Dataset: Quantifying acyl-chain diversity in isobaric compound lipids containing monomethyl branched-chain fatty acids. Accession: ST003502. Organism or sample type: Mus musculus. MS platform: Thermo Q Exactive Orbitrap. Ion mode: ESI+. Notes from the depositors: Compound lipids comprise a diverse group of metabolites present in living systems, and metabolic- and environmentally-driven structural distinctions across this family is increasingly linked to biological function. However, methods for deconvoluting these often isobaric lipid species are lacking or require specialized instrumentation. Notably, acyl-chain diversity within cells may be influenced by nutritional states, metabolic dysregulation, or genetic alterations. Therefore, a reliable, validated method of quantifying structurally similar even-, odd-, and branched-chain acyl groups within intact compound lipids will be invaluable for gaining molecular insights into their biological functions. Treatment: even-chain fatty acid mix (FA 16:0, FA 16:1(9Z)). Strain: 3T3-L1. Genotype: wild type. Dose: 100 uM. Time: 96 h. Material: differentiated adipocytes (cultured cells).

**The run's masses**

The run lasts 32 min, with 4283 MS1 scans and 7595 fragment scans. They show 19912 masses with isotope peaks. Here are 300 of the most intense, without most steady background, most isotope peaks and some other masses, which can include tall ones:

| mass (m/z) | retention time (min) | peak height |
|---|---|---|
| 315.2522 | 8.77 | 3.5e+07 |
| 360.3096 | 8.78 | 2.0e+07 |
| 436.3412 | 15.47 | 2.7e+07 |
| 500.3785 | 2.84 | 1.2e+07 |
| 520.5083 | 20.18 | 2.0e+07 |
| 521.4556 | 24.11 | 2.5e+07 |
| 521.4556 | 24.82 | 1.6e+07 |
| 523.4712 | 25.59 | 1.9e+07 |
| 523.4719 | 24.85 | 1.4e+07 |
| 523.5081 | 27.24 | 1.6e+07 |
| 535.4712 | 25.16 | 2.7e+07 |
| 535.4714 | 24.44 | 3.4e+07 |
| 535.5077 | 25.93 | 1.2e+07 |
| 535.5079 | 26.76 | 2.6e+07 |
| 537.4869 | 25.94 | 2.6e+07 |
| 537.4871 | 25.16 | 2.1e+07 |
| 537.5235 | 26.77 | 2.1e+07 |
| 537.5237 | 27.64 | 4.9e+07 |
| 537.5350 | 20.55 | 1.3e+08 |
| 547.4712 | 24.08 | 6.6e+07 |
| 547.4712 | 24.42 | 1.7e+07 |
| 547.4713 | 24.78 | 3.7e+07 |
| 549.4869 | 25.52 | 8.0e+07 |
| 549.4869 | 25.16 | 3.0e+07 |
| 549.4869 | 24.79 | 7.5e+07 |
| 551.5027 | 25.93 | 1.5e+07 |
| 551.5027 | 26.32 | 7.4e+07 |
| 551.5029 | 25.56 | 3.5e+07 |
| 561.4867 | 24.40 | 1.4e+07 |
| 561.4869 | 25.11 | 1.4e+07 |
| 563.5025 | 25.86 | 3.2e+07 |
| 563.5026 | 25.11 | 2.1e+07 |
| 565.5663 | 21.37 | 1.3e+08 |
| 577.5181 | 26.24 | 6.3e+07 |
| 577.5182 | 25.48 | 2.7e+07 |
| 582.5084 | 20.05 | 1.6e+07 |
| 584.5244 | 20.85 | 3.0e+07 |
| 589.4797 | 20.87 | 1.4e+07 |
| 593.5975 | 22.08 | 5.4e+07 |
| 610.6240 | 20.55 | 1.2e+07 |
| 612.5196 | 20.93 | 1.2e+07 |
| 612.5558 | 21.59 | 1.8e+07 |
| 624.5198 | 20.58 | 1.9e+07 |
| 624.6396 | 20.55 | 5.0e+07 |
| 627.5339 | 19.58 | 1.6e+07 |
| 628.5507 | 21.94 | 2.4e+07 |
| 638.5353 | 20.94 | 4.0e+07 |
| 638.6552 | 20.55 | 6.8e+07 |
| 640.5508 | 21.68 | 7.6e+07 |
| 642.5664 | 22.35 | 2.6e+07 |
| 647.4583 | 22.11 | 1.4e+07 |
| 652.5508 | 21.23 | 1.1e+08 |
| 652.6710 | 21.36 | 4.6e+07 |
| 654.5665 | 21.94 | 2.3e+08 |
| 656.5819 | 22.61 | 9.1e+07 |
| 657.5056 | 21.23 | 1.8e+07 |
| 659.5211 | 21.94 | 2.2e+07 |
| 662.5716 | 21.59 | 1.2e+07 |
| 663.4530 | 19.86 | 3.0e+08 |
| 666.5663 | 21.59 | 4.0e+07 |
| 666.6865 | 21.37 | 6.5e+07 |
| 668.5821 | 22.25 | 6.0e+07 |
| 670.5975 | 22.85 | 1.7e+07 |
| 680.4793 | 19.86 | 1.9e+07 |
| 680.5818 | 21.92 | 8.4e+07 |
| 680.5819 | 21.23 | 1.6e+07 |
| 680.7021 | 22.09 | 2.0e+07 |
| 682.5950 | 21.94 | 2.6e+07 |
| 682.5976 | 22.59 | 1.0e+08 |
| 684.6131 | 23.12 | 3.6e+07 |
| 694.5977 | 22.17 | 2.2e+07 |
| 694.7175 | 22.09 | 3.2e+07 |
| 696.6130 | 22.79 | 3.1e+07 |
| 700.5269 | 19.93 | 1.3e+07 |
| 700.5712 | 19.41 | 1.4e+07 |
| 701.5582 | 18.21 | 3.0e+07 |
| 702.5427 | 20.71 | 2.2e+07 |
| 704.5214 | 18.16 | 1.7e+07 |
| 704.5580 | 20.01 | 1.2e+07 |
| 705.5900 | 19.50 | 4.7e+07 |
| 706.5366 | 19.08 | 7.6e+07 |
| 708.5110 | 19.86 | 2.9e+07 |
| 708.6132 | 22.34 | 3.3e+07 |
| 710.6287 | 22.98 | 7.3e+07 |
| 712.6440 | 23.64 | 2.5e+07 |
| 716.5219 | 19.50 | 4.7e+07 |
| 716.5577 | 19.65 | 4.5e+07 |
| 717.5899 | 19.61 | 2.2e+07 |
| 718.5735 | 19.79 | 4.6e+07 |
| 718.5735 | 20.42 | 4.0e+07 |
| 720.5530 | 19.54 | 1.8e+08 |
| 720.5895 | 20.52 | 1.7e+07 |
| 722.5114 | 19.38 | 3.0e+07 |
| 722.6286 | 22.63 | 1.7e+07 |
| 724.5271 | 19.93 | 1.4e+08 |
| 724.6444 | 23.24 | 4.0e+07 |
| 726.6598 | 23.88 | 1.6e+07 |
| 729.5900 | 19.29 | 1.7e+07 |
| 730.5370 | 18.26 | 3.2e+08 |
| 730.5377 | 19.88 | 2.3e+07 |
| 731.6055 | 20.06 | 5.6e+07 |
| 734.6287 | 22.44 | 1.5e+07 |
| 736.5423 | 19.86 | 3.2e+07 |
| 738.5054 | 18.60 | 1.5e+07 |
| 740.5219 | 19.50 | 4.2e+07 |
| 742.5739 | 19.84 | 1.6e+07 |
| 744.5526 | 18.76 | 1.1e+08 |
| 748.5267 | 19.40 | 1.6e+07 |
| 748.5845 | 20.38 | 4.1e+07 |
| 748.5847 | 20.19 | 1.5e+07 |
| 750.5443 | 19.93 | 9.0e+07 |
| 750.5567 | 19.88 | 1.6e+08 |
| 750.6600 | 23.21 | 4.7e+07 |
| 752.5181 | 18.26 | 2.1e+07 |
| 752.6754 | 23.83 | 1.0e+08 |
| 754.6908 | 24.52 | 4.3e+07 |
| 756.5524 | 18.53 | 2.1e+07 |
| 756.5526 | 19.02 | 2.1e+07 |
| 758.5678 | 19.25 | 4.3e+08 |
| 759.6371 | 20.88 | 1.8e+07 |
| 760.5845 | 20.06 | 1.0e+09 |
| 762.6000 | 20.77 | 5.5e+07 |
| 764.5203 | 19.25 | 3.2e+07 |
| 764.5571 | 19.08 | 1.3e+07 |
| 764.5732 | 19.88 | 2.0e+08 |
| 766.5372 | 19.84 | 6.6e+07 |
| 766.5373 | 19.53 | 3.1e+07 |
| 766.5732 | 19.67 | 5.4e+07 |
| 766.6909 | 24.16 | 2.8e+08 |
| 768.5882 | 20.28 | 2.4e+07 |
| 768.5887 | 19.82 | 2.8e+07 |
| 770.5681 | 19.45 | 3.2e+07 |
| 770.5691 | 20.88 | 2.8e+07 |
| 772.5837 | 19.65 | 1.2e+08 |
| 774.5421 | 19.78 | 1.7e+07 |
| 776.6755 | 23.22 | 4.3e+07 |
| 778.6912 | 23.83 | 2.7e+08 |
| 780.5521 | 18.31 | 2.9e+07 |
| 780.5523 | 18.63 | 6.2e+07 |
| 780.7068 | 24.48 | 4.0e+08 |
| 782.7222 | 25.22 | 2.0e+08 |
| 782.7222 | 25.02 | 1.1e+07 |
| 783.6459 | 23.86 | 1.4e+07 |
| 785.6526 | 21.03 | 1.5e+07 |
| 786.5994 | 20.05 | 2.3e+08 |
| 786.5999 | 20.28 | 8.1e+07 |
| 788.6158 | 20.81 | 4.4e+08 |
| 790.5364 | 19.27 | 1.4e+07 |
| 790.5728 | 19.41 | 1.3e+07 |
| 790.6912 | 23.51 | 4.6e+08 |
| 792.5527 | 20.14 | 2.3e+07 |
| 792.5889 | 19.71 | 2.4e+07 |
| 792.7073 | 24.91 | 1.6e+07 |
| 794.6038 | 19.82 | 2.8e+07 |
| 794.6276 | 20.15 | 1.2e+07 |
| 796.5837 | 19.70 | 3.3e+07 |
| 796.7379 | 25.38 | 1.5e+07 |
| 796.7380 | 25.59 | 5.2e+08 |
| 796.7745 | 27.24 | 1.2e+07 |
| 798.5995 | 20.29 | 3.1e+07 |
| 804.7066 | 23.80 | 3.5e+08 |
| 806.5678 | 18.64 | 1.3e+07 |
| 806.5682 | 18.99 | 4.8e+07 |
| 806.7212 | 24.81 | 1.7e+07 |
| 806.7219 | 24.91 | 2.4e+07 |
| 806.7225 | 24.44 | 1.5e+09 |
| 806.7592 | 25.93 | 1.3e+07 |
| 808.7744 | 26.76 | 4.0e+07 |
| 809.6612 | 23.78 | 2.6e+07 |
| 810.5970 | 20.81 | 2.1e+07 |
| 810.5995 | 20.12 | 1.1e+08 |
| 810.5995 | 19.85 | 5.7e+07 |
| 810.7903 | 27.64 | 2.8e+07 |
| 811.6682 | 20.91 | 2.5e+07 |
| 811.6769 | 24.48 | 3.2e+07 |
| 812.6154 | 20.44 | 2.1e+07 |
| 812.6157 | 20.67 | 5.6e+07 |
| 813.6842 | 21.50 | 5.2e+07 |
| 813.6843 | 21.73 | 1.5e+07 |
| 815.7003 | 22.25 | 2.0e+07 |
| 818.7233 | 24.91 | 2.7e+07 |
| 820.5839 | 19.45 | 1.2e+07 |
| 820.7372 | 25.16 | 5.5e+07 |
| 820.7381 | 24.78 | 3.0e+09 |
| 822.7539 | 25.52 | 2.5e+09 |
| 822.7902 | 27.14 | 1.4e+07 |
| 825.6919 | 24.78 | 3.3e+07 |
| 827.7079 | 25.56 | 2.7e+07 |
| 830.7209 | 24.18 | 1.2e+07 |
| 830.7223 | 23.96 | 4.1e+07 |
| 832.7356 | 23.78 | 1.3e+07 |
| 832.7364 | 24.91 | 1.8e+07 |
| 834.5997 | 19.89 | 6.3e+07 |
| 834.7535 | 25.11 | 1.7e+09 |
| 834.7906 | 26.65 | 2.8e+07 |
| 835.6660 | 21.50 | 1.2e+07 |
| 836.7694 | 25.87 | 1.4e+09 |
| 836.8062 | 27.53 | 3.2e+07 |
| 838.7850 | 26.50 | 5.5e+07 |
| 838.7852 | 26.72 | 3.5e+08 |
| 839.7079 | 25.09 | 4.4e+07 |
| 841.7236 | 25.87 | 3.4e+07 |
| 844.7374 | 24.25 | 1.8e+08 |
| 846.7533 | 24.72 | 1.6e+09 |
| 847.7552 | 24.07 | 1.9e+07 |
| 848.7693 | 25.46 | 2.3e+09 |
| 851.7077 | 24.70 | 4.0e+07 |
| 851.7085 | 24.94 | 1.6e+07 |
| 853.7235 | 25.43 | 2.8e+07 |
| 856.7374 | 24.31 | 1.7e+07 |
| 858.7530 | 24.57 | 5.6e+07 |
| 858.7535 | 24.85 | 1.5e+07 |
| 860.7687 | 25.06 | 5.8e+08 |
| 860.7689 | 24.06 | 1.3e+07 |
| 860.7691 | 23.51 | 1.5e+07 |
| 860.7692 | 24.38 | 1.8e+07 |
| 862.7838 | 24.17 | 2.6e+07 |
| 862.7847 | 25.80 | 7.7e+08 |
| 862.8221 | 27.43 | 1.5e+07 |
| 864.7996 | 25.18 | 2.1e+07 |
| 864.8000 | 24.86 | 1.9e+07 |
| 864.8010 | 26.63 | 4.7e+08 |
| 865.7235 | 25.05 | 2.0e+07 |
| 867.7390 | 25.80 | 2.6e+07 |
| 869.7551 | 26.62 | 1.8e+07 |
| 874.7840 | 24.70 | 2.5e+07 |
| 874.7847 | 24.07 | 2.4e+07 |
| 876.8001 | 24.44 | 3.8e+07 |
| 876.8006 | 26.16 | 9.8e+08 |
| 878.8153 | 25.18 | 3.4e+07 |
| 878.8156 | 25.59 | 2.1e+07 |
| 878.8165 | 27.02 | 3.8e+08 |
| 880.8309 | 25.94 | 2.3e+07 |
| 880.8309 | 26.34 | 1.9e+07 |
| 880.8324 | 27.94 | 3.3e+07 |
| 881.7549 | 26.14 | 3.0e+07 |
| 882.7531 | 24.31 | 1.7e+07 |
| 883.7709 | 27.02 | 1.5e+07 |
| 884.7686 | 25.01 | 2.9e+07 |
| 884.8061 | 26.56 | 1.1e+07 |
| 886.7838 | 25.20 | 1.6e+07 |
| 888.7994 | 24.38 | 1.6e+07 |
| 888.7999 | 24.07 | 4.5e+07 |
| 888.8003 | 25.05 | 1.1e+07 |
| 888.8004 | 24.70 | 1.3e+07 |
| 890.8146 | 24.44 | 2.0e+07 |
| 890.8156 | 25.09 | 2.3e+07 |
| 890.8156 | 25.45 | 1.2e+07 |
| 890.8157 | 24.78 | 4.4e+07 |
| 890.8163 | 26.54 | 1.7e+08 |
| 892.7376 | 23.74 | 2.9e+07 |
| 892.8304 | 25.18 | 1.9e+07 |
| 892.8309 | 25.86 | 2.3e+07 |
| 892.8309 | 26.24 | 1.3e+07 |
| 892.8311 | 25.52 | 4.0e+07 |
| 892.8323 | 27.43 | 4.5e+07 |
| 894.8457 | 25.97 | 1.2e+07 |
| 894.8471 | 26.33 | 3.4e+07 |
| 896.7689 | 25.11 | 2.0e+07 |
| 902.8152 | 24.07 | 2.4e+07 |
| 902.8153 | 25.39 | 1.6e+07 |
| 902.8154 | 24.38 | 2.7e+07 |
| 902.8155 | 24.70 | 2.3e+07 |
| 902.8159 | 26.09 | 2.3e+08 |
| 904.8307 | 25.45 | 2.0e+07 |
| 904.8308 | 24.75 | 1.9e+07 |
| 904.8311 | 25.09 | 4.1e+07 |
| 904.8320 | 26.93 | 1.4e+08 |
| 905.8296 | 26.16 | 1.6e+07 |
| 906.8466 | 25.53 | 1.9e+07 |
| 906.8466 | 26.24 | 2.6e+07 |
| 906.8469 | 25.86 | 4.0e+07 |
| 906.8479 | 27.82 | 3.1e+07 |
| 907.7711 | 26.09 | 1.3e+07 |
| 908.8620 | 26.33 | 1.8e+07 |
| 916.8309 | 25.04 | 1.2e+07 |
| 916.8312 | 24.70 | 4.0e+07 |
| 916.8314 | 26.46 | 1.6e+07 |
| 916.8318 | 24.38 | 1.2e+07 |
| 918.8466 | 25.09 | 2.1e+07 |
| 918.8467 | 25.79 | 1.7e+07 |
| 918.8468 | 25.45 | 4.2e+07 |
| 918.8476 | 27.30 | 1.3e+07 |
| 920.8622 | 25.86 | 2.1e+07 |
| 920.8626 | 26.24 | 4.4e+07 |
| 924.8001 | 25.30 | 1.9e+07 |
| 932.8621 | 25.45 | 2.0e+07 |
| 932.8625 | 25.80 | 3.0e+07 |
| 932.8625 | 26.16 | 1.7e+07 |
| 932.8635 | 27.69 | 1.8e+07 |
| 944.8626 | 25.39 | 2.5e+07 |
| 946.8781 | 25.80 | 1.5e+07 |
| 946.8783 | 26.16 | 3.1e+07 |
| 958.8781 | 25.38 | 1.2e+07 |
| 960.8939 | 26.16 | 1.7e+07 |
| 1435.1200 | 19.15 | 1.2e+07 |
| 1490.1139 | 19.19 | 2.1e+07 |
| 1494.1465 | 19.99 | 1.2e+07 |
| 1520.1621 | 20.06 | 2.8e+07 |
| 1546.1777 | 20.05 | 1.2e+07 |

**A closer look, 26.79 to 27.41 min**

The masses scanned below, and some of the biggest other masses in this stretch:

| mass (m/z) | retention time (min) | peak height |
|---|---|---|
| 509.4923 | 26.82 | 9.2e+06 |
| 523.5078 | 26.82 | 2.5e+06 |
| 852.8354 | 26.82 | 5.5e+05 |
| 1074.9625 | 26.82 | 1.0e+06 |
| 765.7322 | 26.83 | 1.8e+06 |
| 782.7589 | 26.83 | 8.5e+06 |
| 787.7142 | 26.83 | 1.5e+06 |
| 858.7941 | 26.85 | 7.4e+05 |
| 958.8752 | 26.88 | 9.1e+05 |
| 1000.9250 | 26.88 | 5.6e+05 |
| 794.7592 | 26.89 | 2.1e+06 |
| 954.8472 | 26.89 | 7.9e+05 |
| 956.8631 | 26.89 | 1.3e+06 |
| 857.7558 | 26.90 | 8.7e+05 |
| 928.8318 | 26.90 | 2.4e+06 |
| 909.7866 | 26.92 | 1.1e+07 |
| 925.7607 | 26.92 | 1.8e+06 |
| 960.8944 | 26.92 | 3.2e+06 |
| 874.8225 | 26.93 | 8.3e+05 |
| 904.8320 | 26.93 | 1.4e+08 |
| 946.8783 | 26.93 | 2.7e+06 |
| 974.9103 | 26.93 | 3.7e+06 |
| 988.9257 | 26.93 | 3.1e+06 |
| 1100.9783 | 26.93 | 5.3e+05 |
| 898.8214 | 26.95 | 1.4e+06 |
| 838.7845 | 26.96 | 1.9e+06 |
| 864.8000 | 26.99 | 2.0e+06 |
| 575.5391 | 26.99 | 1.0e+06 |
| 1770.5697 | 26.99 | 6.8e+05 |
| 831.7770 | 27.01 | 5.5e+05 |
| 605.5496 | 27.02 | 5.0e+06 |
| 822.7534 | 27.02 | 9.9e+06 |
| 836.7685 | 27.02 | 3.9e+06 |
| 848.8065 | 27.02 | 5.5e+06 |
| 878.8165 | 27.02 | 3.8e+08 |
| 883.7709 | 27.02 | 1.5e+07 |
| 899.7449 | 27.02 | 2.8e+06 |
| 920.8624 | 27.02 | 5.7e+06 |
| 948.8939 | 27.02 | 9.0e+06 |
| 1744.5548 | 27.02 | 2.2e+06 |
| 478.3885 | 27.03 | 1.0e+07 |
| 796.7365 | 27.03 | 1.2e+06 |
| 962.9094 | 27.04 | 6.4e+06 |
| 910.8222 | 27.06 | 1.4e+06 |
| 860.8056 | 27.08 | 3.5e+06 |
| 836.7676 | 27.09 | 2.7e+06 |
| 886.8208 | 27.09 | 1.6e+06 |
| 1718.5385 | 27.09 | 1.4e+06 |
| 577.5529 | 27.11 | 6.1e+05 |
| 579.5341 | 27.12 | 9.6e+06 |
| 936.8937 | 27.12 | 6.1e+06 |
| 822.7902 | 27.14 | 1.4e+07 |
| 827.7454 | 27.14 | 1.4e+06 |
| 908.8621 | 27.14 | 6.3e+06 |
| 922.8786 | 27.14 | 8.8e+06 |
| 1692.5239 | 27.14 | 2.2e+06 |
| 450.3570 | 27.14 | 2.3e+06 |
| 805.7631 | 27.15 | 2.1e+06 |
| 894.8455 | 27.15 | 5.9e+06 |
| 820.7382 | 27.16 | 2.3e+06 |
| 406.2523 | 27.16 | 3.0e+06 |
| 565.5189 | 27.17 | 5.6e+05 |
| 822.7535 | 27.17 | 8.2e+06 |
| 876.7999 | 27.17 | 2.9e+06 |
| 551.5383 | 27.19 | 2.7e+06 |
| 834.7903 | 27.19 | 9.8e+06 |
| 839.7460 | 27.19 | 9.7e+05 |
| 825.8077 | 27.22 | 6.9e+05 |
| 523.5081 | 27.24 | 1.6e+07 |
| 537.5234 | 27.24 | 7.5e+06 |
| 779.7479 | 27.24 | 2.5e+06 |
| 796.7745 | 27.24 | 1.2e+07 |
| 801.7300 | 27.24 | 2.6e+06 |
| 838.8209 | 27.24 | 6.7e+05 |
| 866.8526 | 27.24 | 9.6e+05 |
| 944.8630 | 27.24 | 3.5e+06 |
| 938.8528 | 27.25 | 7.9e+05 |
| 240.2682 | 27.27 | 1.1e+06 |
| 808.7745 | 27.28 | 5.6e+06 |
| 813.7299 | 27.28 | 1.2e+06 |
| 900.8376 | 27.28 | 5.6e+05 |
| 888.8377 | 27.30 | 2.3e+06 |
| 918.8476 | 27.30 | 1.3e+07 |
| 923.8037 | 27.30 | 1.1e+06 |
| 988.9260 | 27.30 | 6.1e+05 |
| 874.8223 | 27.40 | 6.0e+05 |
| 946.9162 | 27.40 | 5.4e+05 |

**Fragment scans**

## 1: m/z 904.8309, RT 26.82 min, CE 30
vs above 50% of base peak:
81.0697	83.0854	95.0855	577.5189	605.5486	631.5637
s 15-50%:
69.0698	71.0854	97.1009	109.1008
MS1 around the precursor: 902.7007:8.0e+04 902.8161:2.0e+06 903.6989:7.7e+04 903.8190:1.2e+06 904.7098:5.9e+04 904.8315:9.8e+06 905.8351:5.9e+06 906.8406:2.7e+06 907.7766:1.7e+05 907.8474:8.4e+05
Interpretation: The ion is C57H110NO6+. Estimated probability 1.00. Class: Glycerolipids.
Fragment ions: 69.0698 C5H9+; 71.0854 C5H11+; 81.0697 C6H9+; 83.0854 C6H11+; 95.0855 C7H11+; 97.1009 C7H13+; 109.1008 C8H13+; 577.5189 C37H69O4+; 605.5486 C39H73O4+; 631.5637 C41H75O4+

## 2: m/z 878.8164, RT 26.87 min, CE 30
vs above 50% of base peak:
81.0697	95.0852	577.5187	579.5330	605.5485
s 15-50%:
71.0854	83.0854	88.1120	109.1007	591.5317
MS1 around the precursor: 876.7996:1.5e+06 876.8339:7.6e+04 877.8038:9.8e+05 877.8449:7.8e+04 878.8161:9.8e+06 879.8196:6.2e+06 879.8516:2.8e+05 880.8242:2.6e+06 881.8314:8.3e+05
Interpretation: The ion is C55H108NO6+. Estimated probability 0.98. Class: Glycerolipids.
Fragment ions: 71.0854 C5H11+; 81.0697 C6H9+; 83.0854 C6H11+; 95.0852 C7H11+; 109.1007 C8H13+; 577.5187 C37H69O4+; 579.5330 C37H71O4+; 591.5317 C38H71O4+; 605.5485 C39H73O4+

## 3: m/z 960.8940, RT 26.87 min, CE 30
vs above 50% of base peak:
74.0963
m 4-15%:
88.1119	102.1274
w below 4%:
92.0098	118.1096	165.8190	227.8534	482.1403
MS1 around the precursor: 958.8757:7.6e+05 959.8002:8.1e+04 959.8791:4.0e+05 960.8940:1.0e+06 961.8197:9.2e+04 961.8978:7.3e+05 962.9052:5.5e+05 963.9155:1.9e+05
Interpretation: The ion is C61H118NO6+. Estimated probability 0.94. Class: Glycerolipids.

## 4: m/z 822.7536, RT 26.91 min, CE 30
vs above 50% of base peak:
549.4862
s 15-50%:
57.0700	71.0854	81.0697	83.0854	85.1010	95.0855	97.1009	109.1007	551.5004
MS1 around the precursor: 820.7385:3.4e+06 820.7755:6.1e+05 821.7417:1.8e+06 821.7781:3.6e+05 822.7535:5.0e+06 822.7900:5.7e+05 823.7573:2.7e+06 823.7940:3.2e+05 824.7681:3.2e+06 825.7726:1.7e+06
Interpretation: [M+NH4]+ of TG 48:1, C51H96O6 (rule-based lipid annotation).
Fragment ions: 57.0700 C4H9+; 71.0854 C5H11+; 81.0697 C6H9+; 83.0854 C6H11+; 85.1010 C6H13+; 95.0855 C7H11+; 97.1009 C7H13+; 109.1007 C8H13+; 549.4862 C35H65O4+; 551.5004 C35H67O4+

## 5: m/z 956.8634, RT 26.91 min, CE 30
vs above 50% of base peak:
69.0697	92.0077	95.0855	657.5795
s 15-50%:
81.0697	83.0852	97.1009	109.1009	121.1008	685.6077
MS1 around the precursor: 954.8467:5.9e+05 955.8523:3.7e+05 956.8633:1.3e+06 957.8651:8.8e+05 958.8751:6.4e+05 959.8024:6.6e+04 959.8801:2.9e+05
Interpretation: Ion formula probably C61H114NO6+.
Fragment ions: 69.0697 C5H9+; 81.0697 C6H9+; 83.0852 C6H11+; 95.0855 C7H11+; 97.1009 C7H13+; 109.1009 C8H13+; 121.1008 C9H13+; 657.5795 C43H77O4+

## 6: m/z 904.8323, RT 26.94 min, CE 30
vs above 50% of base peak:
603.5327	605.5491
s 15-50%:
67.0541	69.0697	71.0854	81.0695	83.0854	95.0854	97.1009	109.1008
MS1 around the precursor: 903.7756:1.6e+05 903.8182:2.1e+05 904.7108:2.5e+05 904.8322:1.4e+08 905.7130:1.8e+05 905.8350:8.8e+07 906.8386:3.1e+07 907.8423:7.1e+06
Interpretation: Lipid: TG 54:2 (C57H106O6, [M+NH4]+).
Fragment ions: 67.0541 C5H7+; 69.0697 C5H9+; 71.0854 C5H11+; 81.0695 C6H9+; 83.0854 C6H11+; 95.0854 C7H11+; 97.1009 C7H13+; 109.1008 C8H13+; 603.5327 C39H71O4+; 605.5491 C39H73O4+

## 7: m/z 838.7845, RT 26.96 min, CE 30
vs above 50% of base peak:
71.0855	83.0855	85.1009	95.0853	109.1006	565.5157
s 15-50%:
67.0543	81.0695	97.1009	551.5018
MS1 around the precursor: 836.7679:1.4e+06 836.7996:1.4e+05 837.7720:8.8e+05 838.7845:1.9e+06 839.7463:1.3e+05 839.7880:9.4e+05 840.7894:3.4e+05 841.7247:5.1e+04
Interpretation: The ion is C52H104NO6+. Estimated probability 0.99. Class: Glycerolipids.
Fragment ions: 67.0543 C5H7+; 71.0855 C5H11+; 81.0695 C6H9+; 83.0855 C6H11+; 85.1009 C6H13+; 95.0853 C7H11+; 97.1009 C7H13+; 109.1006 C8H13+; 551.5018 C35H67O4+; 565.5157 C36H69O4+

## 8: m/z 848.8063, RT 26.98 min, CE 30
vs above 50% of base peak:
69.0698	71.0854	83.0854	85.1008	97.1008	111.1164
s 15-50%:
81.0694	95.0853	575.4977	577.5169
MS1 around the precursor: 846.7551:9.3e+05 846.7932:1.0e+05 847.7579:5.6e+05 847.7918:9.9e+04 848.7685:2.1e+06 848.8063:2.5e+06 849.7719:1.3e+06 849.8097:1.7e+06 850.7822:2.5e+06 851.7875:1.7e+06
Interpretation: Ion formula probably C54H106NO5+. Another ion of the same compound would help confirm this. Estimated probability 0.81.
Fragment ions: 69.0698 C5H9+; 71.0854 C5H11+; 81.0694 C6H9+; 83.0854 C6H11+; 85.1008 C6H13+; 95.0853 C7H11+; 97.1008 C7H13+; 111.1164 C8H15+; 577.5169 C37H69O4+

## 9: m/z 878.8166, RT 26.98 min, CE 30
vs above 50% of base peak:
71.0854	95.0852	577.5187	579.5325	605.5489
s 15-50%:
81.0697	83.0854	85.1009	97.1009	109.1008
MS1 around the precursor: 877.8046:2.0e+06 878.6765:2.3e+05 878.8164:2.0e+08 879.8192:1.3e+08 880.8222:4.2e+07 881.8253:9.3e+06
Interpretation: Level 3: TG 52:1 | C55H104O6 | [M+NH4]+. Sum composition; the individual chains are not resolved.
Fragment ions: 71.0854 C5H11+; 81.0697 C6H9+; 83.0854 C6H11+; 85.1009 C6H13+; 95.0852 C7H11+; 97.1009 C7H13+; 109.1008 C8H13+; 577.5187 C37H69O4+; 579.5325 C37H71O4+; 605.5489 C39H73O4+

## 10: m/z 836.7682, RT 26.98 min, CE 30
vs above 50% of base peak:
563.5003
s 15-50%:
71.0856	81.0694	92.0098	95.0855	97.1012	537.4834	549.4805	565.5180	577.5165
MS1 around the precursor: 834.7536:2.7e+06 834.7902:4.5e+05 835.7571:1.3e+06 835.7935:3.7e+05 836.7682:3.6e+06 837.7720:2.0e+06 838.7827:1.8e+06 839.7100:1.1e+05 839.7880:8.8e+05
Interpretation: Level 3: TG 49:1 | C52H98O6 | [M+NH4]+. Sum composition; the individual chains are not resolved.
Fragment ions: 71.0856 C5H11+; 81.0694 C6H9+; 95.0855 C7H11+; 97.1012 C7H13+; 563.5003 C36H67O4+; 565.5180 C36H69O4+; 577.5165 C37H69O4+

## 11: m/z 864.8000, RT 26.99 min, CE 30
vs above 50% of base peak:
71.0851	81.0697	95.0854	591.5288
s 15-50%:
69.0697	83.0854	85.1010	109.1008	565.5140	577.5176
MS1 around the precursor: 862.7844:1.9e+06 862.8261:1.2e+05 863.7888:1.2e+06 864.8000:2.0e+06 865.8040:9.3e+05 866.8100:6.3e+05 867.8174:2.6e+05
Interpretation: The ion is C54H106NO6+. Estimated probability 0.99. Class: Glycerolipids.
Fragment ions: 69.0697 C5H9+; 71.0851 C5H11+; 81.0697 C6H9+; 83.0854 C6H11+; 85.1010 C6H13+; 95.0854 C7H11+; 109.1008 C8H13+; 577.5176 C37H69O4+

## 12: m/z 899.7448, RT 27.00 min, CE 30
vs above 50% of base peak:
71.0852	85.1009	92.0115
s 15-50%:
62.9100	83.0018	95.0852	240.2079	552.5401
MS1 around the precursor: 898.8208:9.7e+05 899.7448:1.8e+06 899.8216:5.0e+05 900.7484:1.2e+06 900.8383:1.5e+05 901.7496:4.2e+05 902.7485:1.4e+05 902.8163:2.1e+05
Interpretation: Elutes with scan 9, and together they fit one molecule, C55H104O6, as [M+NH4]+ there and [M+K]+ here. That would make the ion C55H104KO6+.
Fragment ions: 71.0852 C5H11+; 85.1009 C6H13+; 95.0852 C7H11+

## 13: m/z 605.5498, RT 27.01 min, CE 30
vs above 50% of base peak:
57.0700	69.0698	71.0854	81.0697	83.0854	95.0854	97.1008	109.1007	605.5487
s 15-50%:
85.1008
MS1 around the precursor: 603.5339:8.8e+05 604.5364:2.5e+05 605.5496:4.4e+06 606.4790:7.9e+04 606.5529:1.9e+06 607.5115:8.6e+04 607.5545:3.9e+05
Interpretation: Comes out with scan 9, which has this ion among its fragments, so it may be a piece formed before the scan. Going by this scan only: The ion is C39H73O4+. Estimated probability 1.00. Class: Glycerolipids.
Fragment ions: 57.0700 C4H9+; 69.0698 C5H9+; 71.0854 C5H11+; 81.0697 C6H9+; 83.0854 C6H11+; 85.1008 C6H13+; 95.0854 C7H11+; 97.1008 C7H13+; 109.1007 C8H13+; 605.5487 C39H73O4+ (precursor)

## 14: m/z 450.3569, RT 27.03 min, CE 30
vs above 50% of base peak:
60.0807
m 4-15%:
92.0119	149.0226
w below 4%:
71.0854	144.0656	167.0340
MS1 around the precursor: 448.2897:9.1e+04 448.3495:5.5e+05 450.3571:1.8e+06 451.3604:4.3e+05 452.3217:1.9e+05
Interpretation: The ion is C27H48NO4+. Estimated probability 0.97.
Fragment ions: 60.0807 C3H10N+; 149.0226 C8H5O3+

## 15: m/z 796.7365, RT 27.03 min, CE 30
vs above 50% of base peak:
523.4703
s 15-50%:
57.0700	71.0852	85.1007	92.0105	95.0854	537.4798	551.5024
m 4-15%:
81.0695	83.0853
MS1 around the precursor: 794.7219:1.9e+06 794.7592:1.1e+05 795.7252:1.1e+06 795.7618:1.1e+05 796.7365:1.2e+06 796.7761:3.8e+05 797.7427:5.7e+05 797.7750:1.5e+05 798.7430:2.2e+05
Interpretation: Level 3: TG 46:0 | C49H94O6 | [M+NH4]+.
Fragment ions: 57.0700 C4H9+; 71.0852 C5H11+; 81.0695 C6H9+; 83.0853 C6H11+; 85.1007 C6H13+; 95.0854 C7H11+; 523.4703 C33H63O4+; 551.5024 C35H67O4+

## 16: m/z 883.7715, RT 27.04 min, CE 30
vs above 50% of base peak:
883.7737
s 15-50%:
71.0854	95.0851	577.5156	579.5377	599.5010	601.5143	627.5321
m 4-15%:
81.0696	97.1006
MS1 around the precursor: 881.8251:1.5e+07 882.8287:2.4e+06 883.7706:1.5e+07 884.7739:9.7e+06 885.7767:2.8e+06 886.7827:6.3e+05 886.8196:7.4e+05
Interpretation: Comes out with scan 9, and the two masses fit one molecule, C55H104O6, as [M+NH4]+ there and [M+Na]+ here. The ion is then C55H104NaO6+.
Fragment ions: 71.0854 C5H11+; 81.0696 C6H9+; 95.0851 C7H11+; 97.1006 C7H13+; 599.5010 C37H68NaO4+; 601.5143 C37H70NaO4+; 627.5321 C39H72NaO4+; 883.7737 C55H104NaO6+ (precursor)

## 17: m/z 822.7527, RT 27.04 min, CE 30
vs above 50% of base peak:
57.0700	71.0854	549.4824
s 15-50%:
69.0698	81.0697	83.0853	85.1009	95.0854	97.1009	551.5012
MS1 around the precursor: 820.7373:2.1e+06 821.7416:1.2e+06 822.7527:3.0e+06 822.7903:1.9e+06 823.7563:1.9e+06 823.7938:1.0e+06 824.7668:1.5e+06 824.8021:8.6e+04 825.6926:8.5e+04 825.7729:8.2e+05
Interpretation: The ion is C51H100NO6+. Estimated probability 1.00. Class: Glycerolipids.
Fragment ions: 57.0700 C4H9+; 69.0698 C5H9+; 71.0854 C5H11+; 81.0697 C6H9+; 83.0853 C6H11+; 85.1009 C6H13+; 95.0854 C7H11+; 97.1009 C7H13+; 551.5012 C35H67O4+

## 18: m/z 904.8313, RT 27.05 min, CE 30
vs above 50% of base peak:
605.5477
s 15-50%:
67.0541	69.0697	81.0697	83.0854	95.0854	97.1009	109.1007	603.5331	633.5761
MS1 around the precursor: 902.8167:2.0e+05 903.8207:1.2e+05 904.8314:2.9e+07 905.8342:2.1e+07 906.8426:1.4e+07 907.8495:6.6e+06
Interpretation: [M+NH4]+ of TG 54:2, C57H106O6 (rule-based lipid annotation).
Fragment ions: 67.0541 C5H7+; 69.0697 C5H9+; 81.0697 C6H9+; 83.0854 C6H11+; 95.0854 C7H11+; 97.1009 C7H13+; 109.1007 C8H13+; 603.5331 C39H71O4+; 605.5477 C39H73O4+

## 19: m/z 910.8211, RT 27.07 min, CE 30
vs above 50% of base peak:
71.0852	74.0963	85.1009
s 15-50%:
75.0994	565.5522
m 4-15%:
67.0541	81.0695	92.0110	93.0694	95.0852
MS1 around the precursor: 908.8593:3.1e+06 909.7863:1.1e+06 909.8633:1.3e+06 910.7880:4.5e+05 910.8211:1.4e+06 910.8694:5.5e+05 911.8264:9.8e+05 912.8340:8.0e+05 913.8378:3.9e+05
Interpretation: Ion formula probably C59H108NO5+. The call may need more than this one scan. Estimated probability 0.63.
Fragment ions: 67.0541 C5H7+; 71.0852 C5H11+; 81.0695 C6H9+; 85.1009 C6H13+; 93.0694 C7H9+; 95.0852 C7H11+; 565.5522 C37H73O3+

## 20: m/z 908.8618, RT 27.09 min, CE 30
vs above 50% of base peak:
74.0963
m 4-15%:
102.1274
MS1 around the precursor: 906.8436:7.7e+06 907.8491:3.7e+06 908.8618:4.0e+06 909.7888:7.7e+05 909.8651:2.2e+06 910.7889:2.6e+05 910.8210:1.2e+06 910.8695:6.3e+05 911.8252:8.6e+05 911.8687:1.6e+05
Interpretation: The ion is C57H114NO6+. Estimated probability 0.96. Class: Glycerolipids.

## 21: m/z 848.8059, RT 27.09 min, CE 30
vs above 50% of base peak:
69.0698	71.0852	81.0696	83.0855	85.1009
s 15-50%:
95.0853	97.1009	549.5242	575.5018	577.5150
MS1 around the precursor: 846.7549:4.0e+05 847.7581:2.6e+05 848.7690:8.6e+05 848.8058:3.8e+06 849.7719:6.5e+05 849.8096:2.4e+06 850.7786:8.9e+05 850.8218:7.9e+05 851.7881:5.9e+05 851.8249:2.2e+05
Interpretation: The ion is C54H106NO5+. Another ion of the same compound would help confirm this. Estimated probability 0.93.
Fragment ions: 69.0698 C5H9+; 71.0852 C5H11+; 81.0696 C6H9+; 83.0855 C6H11+; 85.1009 C6H13+; 95.0853 C7H11+; 97.1009 C7H13+; 549.5242 C36H69O3+

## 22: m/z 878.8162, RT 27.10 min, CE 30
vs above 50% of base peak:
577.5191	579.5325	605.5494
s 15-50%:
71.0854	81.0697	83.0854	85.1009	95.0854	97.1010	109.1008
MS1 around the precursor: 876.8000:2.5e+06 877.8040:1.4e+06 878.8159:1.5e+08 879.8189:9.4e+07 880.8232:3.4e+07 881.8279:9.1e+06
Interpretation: Lipid: TG 52:1 (C55H104O6, [M+NH4]+).
Fragment ions: 71.0854 C5H11+; 81.0697 C6H9+; 83.0854 C6H11+; 85.1009 C6H13+; 95.0854 C7H11+; 97.1010 C7H13+; 109.1008 C8H13+; 577.5191 C37H69O4+; 579.5325 C37H71O4+; 605.5494 C39H73O4+

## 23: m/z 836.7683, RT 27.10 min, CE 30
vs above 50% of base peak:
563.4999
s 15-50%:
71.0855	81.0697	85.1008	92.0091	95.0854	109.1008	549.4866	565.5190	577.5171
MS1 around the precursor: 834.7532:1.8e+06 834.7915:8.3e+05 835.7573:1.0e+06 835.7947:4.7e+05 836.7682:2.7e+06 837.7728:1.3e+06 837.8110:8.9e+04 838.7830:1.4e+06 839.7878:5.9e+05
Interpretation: [M+NH4]+ of TG 49:1, C52H98O6 (rule-based lipid annotation).
Fragment ions: 71.0855 C5H11+; 81.0697 C6H9+; 85.1008 C6H13+; 95.0854 C7H11+; 109.1008 C8H13+; 549.4866 C35H65O4+; 563.4999 C36H67O4+; 565.5190 C36H69O4+; 577.5171 C37H69O4+

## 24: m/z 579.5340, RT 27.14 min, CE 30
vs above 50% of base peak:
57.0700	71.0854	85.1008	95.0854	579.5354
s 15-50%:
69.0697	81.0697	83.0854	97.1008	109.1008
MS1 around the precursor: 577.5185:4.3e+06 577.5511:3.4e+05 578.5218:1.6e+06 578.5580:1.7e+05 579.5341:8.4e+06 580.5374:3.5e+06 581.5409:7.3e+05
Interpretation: The ion is C37H71O4+. Estimated probability 1.00.
Fragment ions: 57.0700 C4H9+; 69.0697 C5H9+; 71.0854 C5H11+; 81.0697 C6H9+; 83.0854 C6H11+; 85.1008 C6H13+; 95.0854 C7H11+; 97.1008 C7H13+; 109.1008 C8H13+; 579.5354 C37H71O4+ (precursor)

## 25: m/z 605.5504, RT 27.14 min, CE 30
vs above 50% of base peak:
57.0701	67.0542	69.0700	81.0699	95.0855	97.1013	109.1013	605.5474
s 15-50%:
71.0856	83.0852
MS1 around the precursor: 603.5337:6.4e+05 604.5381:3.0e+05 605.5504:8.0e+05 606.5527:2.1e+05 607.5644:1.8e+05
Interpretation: Elutes with scan 9, whose fragments include this mass, so it may be a piece formed before the scan. Without that clue: The ion is C39H73O4+. Estimated probability 0.99. Class: Glycerolipids.
Fragment ions: 57.0701 C4H9+; 67.0542 C5H7+; 69.0700 C5H9+; 71.0856 C5H11+; 81.0699 C6H9+; 83.0852 C6H11+; 95.0855 C7H11+; 97.1013 C7H13+; 109.1013 C8H13+; 605.5474 C39H73O4+ (precursor)

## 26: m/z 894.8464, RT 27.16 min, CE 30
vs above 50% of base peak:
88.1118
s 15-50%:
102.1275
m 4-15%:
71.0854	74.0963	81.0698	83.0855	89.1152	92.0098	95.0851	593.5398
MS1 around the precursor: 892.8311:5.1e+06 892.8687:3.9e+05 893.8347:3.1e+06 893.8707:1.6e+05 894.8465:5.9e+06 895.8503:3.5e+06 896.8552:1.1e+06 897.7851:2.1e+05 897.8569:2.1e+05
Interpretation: The ion is C56H112NO6+. Estimated probability 0.94. Class: Glycerolipids.
Fragment ions: 71.0854 C5H11+; 81.0698 C6H9+; 83.0855 C6H11+; 95.0851 C7H11+

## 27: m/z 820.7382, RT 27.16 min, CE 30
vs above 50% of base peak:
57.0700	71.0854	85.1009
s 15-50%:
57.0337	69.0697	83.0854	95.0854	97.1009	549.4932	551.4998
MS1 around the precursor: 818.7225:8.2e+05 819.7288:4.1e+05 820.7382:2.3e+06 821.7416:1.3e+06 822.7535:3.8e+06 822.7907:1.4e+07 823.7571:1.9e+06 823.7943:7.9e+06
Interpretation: C51H98NO6+; most likely C51H94O6 as [M+NH4]+. No structure assigned. Estimated probability 0.96. Class: Glycerolipids.
Fragment ions: 57.0337 C3H5O+; 57.0700 C4H9+; 69.0697 C5H9+; 71.0854 C5H11+; 83.0854 C6H11+; 85.1009 C6H13+; 95.0854 C7H11+; 97.1009 C7H13+; 551.4998 C35H67O4+

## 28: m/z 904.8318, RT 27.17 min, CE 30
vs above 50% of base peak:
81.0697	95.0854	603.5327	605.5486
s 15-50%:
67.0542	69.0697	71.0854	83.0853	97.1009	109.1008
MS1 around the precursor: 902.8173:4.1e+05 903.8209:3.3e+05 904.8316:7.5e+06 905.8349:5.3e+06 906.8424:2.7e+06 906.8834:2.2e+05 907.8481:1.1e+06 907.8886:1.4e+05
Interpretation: The ion is C57H110NO6+. Estimated probability 1.00. Class: Glycerolipids.
Fragment ions: 67.0542 C5H7+; 69.0697 C5H9+; 71.0854 C5H11+; 81.0697 C6H9+; 83.0853 C6H11+; 95.0854 C7H11+; 97.1009 C7H13+; 109.1008 C8H13+; 603.5327 C39H71O4+; 605.5486 C39H73O4+

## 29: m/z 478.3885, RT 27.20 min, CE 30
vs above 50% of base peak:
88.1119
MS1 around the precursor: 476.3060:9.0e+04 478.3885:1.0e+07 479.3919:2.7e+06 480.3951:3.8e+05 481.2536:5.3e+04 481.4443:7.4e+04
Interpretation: Ion formula probably C29H52NO4+. A better scan would help confirm this. Estimated probability 0.79.
Fragment ions: 88.1119 C5H14N+

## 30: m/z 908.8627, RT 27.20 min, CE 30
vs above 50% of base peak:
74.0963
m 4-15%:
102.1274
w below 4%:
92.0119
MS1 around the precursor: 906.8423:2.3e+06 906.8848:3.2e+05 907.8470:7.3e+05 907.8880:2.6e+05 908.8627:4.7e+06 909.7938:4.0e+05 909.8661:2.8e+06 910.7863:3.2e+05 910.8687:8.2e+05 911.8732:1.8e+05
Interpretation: The ion is C57H114NO6+. Estimated probability 0.96. Class: Glycerolipids.

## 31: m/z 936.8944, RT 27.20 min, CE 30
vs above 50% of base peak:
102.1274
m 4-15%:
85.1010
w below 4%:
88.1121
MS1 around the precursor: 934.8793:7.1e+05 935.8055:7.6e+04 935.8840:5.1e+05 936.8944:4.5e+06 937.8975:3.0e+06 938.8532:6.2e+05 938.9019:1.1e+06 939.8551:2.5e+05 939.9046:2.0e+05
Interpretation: The ion is C59H118NO6+. Estimated probability 0.99. Class: Glycerolipids.
Fragment ions: 85.1010 C6H13+

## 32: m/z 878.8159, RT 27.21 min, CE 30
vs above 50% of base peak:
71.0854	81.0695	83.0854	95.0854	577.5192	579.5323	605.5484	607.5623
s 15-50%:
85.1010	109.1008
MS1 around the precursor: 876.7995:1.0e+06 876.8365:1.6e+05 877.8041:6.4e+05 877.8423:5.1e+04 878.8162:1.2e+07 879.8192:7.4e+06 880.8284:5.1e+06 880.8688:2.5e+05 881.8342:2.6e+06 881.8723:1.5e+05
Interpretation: The ion is C55H108NO6+. Estimated probability 0.98. Class: Glycerolipids.
Fragment ions: 71.0854 C5H11+; 81.0695 C6H9+; 83.0854 C6H11+; 85.1010 C6H13+; 95.0854 C7H11+; 109.1008 C8H13+; 577.5192 C37H69O4+; 579.5323 C37H71O4+; 605.5484 C39H73O4+; 607.5623 C39H75O4+

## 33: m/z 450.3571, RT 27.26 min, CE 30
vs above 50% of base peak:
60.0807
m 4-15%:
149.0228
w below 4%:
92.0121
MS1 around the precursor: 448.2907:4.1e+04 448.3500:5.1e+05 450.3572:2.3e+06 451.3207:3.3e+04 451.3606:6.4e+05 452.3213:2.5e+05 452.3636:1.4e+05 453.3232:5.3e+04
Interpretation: The ion is C27H48NO4+. Estimated probability 0.97.
Fragment ions: 60.0807 C3H10N+; 149.0228 C8H5O3+

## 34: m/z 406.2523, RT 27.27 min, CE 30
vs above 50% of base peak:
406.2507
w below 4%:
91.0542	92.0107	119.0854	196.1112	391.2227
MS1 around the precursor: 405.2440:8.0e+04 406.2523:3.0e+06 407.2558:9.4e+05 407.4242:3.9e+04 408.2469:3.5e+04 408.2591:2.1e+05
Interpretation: [M+H]+ of C30H31N; best candidate, uncertain: diAMS, CC(C)(c1ccccc1)c1ccc(Nc2ccc(C(C)(C)c3ccccc3)cc2)cc1. Estimated probability 0.68. Class: Benzene and substituted derivatives.
Possible structures for C30H31N [M+H]+ (probability): diAMS, CC(C)(c1ccccc1)c1ccc(Nc2ccc(C(C)(C)c3ccccc3)cc2)cc1: 68%; something else: 32%
Fragment ions: 91.0542 C7H7+; 119.0854 C9H11+; 196.1112 C14H14N+; 406.2507 C30H32N+ (precursor)

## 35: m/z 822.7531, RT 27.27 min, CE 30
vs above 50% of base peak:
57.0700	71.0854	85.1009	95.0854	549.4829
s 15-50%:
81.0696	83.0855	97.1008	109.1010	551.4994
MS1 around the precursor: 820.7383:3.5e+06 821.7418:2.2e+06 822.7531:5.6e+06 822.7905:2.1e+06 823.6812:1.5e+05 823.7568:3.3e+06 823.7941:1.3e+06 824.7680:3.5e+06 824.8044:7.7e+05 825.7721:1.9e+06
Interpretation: Level 3: TG 48:1 | C51H96O6 | [M+NH4]+. Sum composition; the individual chains are not resolved.
Fragment ions: 57.0700 C4H9+; 71.0854 C5H11+; 81.0696 C6H9+; 83.0855 C6H11+; 85.1009 C6H13+; 95.0854 C7H11+; 97.1008 C7H13+; 109.1010 C8H13+

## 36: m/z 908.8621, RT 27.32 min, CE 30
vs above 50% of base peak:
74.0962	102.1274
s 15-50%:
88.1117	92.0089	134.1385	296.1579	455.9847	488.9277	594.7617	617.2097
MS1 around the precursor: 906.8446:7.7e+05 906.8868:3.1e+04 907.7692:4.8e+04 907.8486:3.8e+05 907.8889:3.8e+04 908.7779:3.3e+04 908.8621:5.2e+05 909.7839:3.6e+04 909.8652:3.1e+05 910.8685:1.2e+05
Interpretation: The ion is C57H114NO6+. Estimated probability 0.94.

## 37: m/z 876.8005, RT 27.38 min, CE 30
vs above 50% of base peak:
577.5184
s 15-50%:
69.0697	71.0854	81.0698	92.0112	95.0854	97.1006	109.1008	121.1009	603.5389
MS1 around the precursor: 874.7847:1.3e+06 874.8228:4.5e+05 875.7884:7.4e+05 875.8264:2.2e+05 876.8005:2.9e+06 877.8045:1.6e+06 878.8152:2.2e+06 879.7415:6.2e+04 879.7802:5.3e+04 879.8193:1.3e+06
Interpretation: Ion formula probably C55H106NO6+.
Fragment ions: 69.0697 C5H9+; 71.0854 C5H11+; 81.0698 C6H9+; 95.0854 C7H11+; 97.1006 C7H13+; 109.1008 C8H13+; 121.1009 C9H13+; 577.5184 C37H69O4+

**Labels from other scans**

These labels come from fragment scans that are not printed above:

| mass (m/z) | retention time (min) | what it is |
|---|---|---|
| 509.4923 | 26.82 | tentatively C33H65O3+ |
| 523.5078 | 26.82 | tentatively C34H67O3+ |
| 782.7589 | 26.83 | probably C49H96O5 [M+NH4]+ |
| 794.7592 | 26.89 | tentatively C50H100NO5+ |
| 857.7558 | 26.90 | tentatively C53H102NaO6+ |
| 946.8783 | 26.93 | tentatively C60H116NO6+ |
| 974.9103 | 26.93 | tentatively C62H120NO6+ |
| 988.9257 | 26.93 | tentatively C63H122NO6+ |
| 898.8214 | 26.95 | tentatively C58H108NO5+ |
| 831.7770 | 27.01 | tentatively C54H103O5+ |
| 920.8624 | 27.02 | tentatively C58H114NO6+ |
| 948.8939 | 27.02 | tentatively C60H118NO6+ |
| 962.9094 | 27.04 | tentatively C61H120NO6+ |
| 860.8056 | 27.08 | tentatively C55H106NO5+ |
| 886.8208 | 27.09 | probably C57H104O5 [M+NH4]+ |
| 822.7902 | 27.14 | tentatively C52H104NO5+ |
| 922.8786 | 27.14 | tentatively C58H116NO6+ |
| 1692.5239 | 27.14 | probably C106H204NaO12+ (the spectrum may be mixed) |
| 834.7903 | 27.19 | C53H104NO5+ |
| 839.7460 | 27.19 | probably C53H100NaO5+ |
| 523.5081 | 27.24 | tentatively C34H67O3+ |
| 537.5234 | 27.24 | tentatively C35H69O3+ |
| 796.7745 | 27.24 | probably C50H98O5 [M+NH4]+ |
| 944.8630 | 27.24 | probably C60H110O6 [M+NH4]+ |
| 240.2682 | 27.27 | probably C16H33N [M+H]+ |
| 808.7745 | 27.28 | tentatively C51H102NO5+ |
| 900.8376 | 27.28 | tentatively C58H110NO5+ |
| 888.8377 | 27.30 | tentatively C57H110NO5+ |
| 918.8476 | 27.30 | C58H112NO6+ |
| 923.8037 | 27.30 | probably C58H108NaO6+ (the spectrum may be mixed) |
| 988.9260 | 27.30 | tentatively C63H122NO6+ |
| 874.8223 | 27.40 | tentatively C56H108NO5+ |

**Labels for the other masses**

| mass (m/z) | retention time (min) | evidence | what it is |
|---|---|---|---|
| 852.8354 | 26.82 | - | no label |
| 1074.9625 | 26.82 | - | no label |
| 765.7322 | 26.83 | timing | probably [M+H]+ of the molecule that gives 782.7589 (C49H96O5) |
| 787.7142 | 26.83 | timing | probably [M+Na]+ of the molecule that gives 782.7589 (C49H96O5) |
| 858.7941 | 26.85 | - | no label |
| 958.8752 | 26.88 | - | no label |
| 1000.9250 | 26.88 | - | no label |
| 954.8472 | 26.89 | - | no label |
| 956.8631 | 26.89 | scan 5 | tentatively C61H114NO6+ |
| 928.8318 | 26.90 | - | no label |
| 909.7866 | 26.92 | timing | probably [M+Na]+ of the molecule that gives 904.8320 (TG 54:2) |
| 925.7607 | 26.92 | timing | probably [M+K]+ of the molecule that gives 904.8320 (TG 54:2) |
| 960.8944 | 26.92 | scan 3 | C61H118NO6+ |
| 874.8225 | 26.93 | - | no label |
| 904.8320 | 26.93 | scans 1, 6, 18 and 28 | TG 54:2, C57H106O6 [M+NH4]+ |
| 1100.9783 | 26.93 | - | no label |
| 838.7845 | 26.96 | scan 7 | C52H104NO6+ |
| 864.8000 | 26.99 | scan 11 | C54H106NO6+ |
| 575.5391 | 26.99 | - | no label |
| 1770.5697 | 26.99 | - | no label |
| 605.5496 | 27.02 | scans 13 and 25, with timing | C39H73O4+, probably an in-source fragment of the molecule that gives 878.8165 (TG 52:1) |
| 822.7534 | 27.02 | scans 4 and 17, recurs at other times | TG 48:1, C51H96O6 [M+NH4]+ (perhaps background, or a peak's tail) |
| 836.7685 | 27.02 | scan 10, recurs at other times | TG 49:1, C52H98O6 [M+NH4]+ (perhaps background, or a peak's tail) |
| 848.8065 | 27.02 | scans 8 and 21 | tentatively C54H106NO5+ |
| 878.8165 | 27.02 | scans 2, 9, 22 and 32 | TG 52:1, C55H104O6 [M+NH4]+ |
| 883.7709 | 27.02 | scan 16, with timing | probably [M+Na]+ of the molecule that gives 878.8165 (TG 52:1) |
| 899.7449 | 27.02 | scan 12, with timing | probably [M+K]+ of the molecule that gives 878.8165 (TG 52:1) |
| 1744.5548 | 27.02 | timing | probably [2M+Na]+ of the molecule that gives 878.8165 (TG 52:1) |
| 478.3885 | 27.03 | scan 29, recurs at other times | tentatively C29H52NO4+ (perhaps background, or a peak's tail) |
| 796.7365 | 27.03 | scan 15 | TG 46:0, C49H94O6 [M+NH4]+ |
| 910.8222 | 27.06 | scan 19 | tentatively C59H108NO5+ |
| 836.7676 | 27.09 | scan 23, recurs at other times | TG 49:1, C52H98O6 [M+NH4]+ (perhaps background, or a peak's tail) |
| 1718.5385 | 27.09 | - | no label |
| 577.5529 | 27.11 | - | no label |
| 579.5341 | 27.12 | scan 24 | C37H71O4+ |
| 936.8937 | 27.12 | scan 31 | C59H118NO6+ |
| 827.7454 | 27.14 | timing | probably [M+Na]+ of the molecule that gives 822.7902 (tentatively C52H100O5) |
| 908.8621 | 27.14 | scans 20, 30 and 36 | C57H114NO6+ |
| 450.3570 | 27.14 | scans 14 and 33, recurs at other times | C27H48NO4+ (perhaps background, or a peak's tail) |
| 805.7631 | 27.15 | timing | probably [M+H]+ of the molecule that gives 822.7902 (tentatively C52H100O5) |
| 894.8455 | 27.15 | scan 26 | C56H112NO6+ |
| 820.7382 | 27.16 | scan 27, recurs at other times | probably C51H94O6 [M+NH4]+ (perhaps background, or a peak's tail) |
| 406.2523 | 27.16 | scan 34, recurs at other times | tentatively diAMS, C30H31N [M+H]+, usually a lab contaminant (perhaps background, or a peak's tail) |
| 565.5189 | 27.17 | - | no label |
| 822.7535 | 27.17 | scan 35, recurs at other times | TG 48:1, C51H96O6 [M+NH4]+ (perhaps background, or a peak's tail) |
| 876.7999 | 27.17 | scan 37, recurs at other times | tentatively C55H106NO6+ (perhaps background, or a peak's tail) |
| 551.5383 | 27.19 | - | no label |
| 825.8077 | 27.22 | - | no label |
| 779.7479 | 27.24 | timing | probably [M+H]+ of the molecule that gives 796.7745 (C50H98O5) |
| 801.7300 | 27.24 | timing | probably [M+Na]+ of the molecule that gives 796.7745 (C50H98O5) |
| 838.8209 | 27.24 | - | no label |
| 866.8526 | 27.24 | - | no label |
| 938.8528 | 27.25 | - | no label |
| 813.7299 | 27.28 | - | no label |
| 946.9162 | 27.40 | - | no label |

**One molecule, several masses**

- At 26.83 min, 3 masses probably come from one molecule, C49H96O5: 782.7589 [M+NH4]+, 765.7322 [M+H]+ and 787.7142 [M+Na]+.
- At 26.93 min, 3 masses probably come from one molecule, TG 54:2 (C57H106O6): 904.8320 [M+NH4]+, 909.7866 [M+Na]+ and 925.7607 [M+K]+.
- At 27.02 min, 5 masses probably come from one molecule, TG 52:1 (C55H104O6): 878.8165 [M+NH4]+, 883.7709 [M+Na]+, 899.7449 [M+K]+, 1744.5548 [2M+Na]+ and 605.5496 fragment.
- At 27.14 min, 3 masses probably come from one molecule, C52H100O5: 822.7902 [M+NH4]+, 805.7631 [M+H]+ and 827.7454 [M+Na]+.
- At 27.24 min, 3 masses probably come from one molecule, C50H98O5: 796.7745 [M+NH4]+, 779.7479 [M+H]+ and 801.7300 [M+Na]+.